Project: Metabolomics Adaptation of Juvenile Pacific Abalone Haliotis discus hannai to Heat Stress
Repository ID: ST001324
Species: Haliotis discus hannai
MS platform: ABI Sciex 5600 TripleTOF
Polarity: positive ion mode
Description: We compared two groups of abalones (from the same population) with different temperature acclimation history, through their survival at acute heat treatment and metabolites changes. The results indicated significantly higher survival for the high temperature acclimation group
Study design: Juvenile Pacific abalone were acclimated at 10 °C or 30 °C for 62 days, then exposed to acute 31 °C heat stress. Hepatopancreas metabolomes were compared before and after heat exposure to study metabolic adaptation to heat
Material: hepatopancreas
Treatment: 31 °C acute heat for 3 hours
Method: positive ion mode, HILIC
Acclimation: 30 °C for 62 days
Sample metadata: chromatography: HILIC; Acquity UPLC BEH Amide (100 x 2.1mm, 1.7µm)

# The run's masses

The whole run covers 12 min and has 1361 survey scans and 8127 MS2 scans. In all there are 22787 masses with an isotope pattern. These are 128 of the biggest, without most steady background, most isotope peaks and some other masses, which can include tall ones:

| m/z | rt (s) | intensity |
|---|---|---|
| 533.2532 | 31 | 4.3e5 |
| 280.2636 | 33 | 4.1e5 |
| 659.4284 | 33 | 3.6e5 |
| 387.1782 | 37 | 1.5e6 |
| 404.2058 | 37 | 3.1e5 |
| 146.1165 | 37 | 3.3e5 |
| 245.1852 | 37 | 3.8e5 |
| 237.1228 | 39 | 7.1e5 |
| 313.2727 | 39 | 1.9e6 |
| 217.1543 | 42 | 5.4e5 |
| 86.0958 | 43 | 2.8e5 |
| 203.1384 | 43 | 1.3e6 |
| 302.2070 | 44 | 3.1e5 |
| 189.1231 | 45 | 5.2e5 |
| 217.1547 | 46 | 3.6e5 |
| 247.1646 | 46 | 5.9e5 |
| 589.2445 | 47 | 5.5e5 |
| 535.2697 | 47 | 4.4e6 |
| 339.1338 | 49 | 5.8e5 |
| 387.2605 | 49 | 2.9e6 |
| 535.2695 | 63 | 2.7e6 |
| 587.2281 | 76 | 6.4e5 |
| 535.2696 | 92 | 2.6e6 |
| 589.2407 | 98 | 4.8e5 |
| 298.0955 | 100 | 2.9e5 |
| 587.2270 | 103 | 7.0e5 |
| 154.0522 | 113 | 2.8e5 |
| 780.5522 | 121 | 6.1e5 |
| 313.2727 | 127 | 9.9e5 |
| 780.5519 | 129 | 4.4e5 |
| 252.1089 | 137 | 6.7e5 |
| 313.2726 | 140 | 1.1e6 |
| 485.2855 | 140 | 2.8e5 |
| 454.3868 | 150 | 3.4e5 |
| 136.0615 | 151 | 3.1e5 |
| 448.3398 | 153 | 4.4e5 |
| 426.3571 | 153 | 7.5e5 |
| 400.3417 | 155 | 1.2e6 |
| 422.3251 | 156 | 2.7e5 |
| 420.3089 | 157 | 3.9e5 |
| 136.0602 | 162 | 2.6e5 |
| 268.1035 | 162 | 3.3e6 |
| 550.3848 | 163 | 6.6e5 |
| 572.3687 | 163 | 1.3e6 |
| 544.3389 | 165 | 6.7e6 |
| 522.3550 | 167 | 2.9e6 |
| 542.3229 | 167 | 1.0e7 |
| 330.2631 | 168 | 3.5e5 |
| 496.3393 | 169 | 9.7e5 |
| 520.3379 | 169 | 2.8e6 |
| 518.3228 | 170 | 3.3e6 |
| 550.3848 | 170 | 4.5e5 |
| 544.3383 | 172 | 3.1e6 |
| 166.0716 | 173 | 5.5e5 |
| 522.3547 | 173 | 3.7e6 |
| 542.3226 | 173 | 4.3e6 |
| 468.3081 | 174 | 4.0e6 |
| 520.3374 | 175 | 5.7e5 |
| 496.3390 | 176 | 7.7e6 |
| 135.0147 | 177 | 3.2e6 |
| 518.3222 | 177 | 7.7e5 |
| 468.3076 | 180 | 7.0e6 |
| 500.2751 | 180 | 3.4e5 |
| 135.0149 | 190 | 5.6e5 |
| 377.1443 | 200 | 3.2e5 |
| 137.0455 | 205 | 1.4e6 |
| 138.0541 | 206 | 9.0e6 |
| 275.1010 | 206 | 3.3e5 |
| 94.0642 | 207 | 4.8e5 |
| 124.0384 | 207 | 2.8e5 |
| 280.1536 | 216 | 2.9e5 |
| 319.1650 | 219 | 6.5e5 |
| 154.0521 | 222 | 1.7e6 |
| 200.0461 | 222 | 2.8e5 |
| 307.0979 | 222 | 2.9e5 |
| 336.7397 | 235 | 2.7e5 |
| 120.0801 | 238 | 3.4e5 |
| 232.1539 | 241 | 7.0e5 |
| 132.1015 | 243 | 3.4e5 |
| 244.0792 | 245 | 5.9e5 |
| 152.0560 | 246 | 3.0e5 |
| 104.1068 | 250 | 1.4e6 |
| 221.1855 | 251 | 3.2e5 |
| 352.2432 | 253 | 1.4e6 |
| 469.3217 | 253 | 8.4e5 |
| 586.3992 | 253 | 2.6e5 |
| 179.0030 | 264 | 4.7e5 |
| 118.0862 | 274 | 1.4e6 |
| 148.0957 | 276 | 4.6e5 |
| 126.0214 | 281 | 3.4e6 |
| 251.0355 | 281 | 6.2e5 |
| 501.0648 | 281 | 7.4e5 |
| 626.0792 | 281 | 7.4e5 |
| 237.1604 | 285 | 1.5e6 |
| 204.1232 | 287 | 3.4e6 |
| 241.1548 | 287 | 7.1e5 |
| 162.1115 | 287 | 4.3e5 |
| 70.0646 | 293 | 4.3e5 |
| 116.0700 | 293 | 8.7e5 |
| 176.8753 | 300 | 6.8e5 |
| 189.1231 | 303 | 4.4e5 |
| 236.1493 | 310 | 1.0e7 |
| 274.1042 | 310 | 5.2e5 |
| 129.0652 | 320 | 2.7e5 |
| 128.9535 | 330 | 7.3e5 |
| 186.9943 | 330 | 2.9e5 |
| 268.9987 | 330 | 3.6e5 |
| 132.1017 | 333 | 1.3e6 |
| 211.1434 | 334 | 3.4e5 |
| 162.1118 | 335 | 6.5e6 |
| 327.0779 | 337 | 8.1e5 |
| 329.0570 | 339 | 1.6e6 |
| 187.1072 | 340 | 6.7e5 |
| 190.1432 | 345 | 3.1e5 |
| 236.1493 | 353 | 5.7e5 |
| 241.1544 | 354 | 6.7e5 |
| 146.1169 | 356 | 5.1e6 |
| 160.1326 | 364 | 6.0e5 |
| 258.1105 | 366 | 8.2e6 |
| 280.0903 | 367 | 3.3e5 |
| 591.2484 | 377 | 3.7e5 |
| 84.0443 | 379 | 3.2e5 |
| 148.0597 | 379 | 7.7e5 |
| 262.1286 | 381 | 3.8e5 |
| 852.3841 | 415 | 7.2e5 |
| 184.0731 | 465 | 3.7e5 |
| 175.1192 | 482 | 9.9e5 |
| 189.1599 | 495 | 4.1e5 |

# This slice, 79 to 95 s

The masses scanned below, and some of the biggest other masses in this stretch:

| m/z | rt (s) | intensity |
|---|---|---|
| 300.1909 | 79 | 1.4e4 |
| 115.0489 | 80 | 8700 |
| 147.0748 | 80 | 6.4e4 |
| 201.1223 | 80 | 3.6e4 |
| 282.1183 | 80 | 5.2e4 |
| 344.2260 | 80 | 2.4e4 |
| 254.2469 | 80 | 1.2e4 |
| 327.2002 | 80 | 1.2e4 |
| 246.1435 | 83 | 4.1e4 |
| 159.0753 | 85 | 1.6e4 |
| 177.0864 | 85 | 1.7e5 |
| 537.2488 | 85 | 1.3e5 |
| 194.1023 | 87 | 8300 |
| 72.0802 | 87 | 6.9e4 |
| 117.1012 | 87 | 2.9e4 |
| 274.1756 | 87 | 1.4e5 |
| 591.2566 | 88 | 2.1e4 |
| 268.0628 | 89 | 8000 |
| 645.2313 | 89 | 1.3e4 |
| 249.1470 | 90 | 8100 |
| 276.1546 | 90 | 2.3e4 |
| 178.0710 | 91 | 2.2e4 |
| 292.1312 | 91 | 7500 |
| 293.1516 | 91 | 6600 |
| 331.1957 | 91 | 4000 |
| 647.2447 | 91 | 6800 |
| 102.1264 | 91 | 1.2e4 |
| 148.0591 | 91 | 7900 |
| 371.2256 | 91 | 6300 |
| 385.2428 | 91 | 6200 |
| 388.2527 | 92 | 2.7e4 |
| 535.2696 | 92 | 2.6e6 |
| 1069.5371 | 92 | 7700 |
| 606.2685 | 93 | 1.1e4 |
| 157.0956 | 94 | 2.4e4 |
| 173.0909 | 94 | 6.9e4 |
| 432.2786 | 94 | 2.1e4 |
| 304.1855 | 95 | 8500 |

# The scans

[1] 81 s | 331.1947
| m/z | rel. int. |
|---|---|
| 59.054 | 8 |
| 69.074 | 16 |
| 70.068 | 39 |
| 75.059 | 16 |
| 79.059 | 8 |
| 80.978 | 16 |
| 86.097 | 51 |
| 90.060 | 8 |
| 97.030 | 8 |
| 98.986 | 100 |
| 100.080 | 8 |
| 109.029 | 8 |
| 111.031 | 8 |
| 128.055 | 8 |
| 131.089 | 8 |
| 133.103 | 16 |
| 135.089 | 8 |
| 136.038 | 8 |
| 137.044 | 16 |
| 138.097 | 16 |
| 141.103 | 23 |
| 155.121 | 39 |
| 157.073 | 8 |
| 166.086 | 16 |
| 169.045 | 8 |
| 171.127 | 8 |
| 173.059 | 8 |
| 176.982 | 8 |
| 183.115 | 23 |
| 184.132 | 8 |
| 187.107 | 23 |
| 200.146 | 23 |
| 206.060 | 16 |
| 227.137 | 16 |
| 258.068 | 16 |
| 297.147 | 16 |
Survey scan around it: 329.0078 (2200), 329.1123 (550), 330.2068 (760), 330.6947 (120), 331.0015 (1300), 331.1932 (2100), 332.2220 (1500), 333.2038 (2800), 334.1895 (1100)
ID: Small ions: 155.121 C8H15N2O+, 86.097 C5H12N+. Formula: undetermined. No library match.

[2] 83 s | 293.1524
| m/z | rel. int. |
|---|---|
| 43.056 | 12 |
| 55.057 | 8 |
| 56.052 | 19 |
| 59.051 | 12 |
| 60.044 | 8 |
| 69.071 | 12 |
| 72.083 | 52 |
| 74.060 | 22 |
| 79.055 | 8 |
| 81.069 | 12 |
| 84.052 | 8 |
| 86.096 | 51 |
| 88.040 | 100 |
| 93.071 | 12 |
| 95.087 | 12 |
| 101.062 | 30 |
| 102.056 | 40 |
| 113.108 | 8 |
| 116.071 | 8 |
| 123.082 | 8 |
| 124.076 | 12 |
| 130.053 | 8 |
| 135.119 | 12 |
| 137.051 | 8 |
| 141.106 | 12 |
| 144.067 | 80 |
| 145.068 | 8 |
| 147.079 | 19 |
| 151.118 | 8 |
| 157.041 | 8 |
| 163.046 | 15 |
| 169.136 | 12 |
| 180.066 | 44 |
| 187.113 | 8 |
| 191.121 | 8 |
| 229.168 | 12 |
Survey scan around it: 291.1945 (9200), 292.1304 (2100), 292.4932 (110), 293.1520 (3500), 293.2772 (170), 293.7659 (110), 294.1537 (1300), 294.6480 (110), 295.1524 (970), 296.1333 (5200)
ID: Small ions: 169.136 C9H17N2O+, 135.119 C10H15+, 116.071 C5H10NO2+, 113.108 C6H13N2+, 102.056 C4H8NO2+, 101.062 C5H9O2+, 95.087 C7H11+, 93.071 C7H9+, 88.040 C3H6NO2+, 86.096 C5H12N+, 79.055 C6H7+, 74.060 C3H8NO+, 72.083 C4H10N+, 69.071 C5H9+, 60.044 C2H6NO+, 59.051 C3H7O+. Formula: undetermined. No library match.

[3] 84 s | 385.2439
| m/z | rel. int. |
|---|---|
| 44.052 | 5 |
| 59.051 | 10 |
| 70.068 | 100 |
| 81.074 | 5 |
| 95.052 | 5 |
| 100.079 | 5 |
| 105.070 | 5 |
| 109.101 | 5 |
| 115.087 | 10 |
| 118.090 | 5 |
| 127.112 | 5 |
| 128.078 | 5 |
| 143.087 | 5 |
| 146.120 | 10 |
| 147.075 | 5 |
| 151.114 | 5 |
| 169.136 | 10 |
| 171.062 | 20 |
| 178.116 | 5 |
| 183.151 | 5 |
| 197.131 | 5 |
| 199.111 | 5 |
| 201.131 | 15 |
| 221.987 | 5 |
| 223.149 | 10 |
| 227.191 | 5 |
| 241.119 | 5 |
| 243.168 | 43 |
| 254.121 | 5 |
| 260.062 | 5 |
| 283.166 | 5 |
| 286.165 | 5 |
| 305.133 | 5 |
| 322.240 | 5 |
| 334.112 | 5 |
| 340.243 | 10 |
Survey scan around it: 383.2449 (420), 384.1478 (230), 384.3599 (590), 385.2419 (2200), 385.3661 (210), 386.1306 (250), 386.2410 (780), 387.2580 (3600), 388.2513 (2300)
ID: Small ions: 169.136 C9H17N2O+, 115.087 C5H11N2O+, 59.051 C3H7O+. Formula: undetermined. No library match.

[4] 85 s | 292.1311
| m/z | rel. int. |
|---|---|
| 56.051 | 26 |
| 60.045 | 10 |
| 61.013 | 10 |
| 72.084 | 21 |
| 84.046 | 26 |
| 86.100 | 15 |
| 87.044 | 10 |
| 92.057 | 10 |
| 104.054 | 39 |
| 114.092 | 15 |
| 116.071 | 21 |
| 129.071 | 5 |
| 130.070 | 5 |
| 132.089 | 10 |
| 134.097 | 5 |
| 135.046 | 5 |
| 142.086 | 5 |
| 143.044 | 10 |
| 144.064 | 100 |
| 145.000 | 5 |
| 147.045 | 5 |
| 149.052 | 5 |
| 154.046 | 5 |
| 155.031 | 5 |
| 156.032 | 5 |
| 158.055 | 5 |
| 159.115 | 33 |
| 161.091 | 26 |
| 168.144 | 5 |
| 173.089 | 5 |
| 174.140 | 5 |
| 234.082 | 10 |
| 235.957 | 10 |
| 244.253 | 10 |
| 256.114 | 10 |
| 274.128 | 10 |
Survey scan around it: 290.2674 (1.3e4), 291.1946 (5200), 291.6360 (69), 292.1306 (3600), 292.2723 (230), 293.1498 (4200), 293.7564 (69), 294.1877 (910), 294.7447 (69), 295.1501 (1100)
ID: Neutral losses: 2 H2O to 256.114. Small ions: 129.071 C10H9+, 116.071 C5H10NO2+, 87.044 C4H7O2+, 84.046 C4H6NO+, 60.045 C2H6NO+, 56.051 C3H6N+. Formula: undetermined. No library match.

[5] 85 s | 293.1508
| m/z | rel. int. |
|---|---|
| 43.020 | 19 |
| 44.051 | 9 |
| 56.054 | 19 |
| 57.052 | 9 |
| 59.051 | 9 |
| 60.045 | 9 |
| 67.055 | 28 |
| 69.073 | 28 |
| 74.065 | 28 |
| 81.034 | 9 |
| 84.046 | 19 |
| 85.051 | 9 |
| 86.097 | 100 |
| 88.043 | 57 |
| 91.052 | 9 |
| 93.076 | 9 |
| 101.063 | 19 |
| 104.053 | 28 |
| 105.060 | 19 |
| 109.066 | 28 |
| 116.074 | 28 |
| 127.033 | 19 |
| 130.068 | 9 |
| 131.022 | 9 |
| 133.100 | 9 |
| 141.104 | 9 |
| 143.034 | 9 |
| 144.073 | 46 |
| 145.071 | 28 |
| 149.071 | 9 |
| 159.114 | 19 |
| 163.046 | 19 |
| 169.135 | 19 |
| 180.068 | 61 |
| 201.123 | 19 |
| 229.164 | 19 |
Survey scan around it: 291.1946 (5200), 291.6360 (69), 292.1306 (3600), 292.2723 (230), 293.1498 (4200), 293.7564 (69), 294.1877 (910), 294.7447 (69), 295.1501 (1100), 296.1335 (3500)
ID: Small ions: 86.097 C5H12N+, 84.046 C4H6NO+, 67.055 C5H7+, 60.045 C2H6NO+, 59.051 C3H7O+, 44.051 C2H6N+. Formula: undetermined. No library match.

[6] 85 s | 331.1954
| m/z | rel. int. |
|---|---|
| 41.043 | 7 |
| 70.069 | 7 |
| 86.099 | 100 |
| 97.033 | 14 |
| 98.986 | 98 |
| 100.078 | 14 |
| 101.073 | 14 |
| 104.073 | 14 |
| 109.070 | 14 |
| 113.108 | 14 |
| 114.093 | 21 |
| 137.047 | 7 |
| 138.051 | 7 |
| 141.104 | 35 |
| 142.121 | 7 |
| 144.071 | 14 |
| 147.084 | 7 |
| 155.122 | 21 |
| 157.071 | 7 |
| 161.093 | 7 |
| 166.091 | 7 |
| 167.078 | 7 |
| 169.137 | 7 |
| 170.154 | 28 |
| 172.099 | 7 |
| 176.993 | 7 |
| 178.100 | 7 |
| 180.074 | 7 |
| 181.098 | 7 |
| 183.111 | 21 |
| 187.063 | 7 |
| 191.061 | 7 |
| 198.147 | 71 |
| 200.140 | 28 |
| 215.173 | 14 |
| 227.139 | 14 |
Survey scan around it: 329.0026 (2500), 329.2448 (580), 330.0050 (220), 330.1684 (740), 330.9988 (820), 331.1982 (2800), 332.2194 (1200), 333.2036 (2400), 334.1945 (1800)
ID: Small ions: 169.137 C9H17N2O+, 113.108 C6H13N2+, 101.073 C4H9N2O+, 100.078 C5H10NO+, 86.099 C5H12N+. Formula: undetermined. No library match.

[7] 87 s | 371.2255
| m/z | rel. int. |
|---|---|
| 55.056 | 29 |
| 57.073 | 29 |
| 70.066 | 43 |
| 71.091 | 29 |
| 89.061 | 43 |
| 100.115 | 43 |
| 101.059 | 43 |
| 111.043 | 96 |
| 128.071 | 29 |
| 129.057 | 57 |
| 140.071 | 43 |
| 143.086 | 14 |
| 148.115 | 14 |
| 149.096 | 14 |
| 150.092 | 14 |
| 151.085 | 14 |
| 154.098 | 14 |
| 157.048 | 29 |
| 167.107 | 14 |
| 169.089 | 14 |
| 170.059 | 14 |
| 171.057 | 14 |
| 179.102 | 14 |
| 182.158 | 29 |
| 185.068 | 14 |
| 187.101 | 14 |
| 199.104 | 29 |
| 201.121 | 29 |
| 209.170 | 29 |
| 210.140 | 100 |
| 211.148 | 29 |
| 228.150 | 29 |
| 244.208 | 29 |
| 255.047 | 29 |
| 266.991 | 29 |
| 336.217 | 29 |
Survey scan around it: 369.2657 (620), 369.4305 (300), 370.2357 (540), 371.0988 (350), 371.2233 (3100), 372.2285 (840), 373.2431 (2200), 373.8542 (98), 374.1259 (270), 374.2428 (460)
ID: Small ions: 89.061 C4H9O2+, 70.066 C4H8N+, 55.056 C4H7+. Formula: undetermined. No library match.

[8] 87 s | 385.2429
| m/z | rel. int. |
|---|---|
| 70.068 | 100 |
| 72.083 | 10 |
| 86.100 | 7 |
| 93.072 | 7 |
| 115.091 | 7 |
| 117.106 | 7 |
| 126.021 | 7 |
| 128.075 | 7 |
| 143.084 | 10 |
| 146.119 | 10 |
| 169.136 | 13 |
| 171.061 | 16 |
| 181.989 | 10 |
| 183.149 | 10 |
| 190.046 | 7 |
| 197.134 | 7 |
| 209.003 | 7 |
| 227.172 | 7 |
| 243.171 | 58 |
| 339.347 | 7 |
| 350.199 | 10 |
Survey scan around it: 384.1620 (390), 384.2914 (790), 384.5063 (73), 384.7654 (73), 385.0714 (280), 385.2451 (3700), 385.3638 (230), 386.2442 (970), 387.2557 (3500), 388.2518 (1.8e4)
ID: Best ion formula, uncertain: C18H33N4O5+. This spectrum alone may not be enough to confirm it. Some main peaks are unassigned, so the spectrum may be mixed.

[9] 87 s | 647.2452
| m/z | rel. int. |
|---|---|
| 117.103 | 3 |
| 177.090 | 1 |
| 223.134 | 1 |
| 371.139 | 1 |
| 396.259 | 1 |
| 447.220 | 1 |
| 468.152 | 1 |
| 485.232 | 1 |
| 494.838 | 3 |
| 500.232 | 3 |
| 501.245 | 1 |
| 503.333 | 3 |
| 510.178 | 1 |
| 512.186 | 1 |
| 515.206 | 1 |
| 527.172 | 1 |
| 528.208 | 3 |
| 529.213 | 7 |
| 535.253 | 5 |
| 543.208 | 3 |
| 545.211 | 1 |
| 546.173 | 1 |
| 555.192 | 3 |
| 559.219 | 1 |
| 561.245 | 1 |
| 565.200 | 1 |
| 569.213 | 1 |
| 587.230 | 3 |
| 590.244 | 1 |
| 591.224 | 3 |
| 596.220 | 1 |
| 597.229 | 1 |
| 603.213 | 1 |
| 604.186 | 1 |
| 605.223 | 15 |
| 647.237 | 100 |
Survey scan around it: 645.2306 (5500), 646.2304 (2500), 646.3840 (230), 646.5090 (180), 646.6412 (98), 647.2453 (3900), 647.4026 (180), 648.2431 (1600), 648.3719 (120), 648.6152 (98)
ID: Neutral losses: C2H4O2 to 587.230. Small ions: 117.103 C5H13N2O+. Formula: undetermined. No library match.

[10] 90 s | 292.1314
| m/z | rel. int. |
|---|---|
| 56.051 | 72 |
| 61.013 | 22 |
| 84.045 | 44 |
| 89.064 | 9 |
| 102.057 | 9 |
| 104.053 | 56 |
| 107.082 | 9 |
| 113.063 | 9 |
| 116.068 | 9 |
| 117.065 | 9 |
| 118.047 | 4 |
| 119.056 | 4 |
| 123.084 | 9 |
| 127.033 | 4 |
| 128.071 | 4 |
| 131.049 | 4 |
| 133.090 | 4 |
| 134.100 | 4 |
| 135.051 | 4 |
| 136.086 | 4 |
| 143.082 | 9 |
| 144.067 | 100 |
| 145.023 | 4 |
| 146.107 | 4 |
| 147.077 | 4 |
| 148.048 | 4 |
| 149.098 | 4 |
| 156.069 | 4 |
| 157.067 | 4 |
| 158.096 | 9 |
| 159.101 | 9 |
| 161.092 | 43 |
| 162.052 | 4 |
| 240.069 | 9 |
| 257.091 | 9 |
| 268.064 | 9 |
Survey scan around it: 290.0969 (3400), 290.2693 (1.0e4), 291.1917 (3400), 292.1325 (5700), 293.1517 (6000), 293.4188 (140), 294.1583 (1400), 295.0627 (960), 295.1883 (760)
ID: Best ion formula, uncertain: C11H22N3O4S+. Class: Carboxylic acids and derivatives.
Assigned peaks:
  162.052 C4H8N3O4+
  161.092 C6H13N2O3+
  149.098 C10H13O+
  147.077 C5H11N2O3+
  144.067 C6H10NO3+
  143.082 C6H11N2O2+
  134.100 C6H16NS+
  128.071 C6H10NO2+
  127.033 C5H7N2S+
  107.082 C3H11N2O2+
  104.053 C4H10NS+
  102.057 C4H8NO2+
  84.045 C4H6NO+
  61.013 C2H5S+
  56.051 C3H6N+

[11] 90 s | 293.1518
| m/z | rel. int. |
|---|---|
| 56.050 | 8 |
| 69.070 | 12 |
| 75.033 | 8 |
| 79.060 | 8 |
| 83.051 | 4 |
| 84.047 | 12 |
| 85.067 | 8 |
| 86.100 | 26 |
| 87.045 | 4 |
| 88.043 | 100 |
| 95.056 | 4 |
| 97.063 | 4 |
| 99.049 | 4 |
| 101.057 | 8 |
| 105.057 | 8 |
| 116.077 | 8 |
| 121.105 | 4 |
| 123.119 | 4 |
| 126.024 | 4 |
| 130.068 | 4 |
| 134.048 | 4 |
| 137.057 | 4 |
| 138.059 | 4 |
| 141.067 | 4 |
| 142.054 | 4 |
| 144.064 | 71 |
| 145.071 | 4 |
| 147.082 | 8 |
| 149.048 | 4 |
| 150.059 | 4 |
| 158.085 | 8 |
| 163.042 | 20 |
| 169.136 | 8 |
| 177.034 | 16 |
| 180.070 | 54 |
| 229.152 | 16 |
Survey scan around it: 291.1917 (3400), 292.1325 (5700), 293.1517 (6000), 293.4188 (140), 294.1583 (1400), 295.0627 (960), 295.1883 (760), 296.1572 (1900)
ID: Best ion formula, uncertain: C12H25N2O4S+. Some main peaks are unassigned, so the spectrum may be mixed.

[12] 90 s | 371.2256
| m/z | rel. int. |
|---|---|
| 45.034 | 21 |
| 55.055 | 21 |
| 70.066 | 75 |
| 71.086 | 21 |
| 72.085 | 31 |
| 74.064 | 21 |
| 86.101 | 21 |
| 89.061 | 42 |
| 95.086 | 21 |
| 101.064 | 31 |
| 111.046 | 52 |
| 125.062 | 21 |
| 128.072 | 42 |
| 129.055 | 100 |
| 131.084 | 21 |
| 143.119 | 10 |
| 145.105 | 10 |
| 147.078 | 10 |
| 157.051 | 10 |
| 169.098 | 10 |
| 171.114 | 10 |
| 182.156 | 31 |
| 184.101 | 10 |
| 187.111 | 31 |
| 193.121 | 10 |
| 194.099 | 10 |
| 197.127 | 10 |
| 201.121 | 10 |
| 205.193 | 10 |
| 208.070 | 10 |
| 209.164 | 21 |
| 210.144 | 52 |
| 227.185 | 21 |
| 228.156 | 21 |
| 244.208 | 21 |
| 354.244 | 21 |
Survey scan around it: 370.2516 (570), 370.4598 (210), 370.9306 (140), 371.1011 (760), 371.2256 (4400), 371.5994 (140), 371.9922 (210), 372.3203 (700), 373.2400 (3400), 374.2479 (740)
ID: Small ions: 125.062 C7H9O2+, 95.086 C7H11+, 89.061 C4H9O2+, 71.086 C5H11+, 70.066 C4H8N+, 55.055 C4H7+, 45.034 C2H5O+. Formula: undetermined. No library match.

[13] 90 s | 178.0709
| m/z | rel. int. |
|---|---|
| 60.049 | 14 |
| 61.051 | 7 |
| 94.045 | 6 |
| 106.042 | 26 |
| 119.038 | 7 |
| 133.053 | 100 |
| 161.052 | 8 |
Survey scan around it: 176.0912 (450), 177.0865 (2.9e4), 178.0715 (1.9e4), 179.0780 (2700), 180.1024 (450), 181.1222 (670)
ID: Formula: undetermined. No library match.

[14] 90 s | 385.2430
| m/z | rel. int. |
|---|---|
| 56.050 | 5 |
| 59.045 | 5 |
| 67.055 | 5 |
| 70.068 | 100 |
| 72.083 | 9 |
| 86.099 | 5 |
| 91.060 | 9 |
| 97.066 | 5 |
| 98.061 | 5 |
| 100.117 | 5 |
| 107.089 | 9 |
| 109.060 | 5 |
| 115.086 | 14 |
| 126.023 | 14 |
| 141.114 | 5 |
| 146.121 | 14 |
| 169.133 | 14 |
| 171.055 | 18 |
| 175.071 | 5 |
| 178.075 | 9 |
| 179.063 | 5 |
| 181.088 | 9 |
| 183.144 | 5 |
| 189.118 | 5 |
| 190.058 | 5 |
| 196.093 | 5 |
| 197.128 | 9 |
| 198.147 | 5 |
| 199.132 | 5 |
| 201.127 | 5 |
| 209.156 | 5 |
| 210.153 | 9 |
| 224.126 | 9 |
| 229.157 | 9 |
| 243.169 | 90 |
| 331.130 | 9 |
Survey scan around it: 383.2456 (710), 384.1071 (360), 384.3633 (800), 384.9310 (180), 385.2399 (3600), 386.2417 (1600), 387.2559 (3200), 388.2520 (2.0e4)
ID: Best ion formula, uncertain: C18H33N4O5+. This spectrum alone may not be enough to confirm it.

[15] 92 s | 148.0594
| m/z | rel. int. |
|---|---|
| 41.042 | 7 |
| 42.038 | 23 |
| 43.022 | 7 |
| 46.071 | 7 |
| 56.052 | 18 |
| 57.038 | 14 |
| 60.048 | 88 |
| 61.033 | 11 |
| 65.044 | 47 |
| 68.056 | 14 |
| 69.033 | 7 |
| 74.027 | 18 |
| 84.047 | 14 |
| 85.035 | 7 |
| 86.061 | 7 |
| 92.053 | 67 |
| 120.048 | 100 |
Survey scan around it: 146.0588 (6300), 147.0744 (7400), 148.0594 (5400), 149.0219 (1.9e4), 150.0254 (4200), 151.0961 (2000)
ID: Best ion formula, uncertain: C5H10NO4+. Some main peaks are unassigned, so the spectrum may be mixed.

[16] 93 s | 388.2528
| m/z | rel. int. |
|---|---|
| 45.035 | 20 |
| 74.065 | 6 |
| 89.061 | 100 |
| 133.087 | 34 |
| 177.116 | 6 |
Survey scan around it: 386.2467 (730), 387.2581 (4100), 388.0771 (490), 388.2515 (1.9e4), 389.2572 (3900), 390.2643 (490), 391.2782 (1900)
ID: [M+NH4]+ of C16H34O9, probably Octaethylene glycol, OCCOCCOCCOCCOCCOCCOCCOCCO. Class: Organooxygen compounds.
Candidates for C16H34O9 [M+NH4]+, with the chance of each:
  Octaethylene glycol, OCCOCCOCCOCCOCCOCCOCCOCCO 0.88
  none of these 0.12
Assigned peaks:
  133.087 C6H13O3+ from *CCOCCOCCO
  89.061 C4H9O2+ from *CCOCCO
  45.035 C2H5O+

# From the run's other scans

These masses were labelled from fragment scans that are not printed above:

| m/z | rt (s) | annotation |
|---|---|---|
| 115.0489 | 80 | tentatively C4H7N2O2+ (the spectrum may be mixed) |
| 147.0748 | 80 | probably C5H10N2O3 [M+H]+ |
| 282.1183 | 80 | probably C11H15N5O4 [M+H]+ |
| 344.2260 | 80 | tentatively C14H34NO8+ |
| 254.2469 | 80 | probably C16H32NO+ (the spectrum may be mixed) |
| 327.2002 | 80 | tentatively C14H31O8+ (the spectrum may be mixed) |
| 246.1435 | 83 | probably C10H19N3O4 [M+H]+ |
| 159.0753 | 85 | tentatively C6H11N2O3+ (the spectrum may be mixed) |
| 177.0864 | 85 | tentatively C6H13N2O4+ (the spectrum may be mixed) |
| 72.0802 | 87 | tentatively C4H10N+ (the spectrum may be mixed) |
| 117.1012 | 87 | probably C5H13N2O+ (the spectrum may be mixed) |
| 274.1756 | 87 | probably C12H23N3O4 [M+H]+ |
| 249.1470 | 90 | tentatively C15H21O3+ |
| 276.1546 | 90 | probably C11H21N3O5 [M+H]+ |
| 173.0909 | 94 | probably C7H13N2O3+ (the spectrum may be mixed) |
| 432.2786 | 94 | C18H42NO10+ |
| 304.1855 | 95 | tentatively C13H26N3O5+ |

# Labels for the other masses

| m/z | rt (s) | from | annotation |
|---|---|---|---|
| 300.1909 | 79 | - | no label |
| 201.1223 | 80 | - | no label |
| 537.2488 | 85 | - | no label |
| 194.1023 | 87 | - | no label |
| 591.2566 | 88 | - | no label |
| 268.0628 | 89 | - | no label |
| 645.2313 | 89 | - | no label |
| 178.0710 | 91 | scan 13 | no label |
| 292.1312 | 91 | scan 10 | tentatively C11H22N3O4S+ |
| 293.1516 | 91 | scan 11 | tentatively C12H25N2O4S+ (the spectrum may be mixed) |
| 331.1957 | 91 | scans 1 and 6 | no label |
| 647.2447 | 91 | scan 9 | no label |
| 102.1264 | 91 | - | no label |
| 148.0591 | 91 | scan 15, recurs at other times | tentatively C5H10NO4+ (the spectrum may be mixed) (perhaps background, or a peak's tail) |
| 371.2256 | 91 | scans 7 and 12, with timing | probably [M+H]+ of the molecule that gives 388.2527 (likely Octaethylene glycol), usually a lab contaminant |
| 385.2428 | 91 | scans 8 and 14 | tentatively C18H33N4O5+ (the spectrum may be mixed) |
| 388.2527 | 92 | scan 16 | likely Octaethylene glycol, C16H34O9 [M+NH4]+, usually a lab contaminant |
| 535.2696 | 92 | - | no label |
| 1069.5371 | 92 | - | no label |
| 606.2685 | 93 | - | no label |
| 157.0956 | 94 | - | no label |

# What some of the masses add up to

- At 92 s, 2 masses probably come from one molecule, likely Octaethylene glycol (C16H34O9), usually a lab contaminant: 388.2527 [M+NH4]+ and 371.2256 [M+H]+.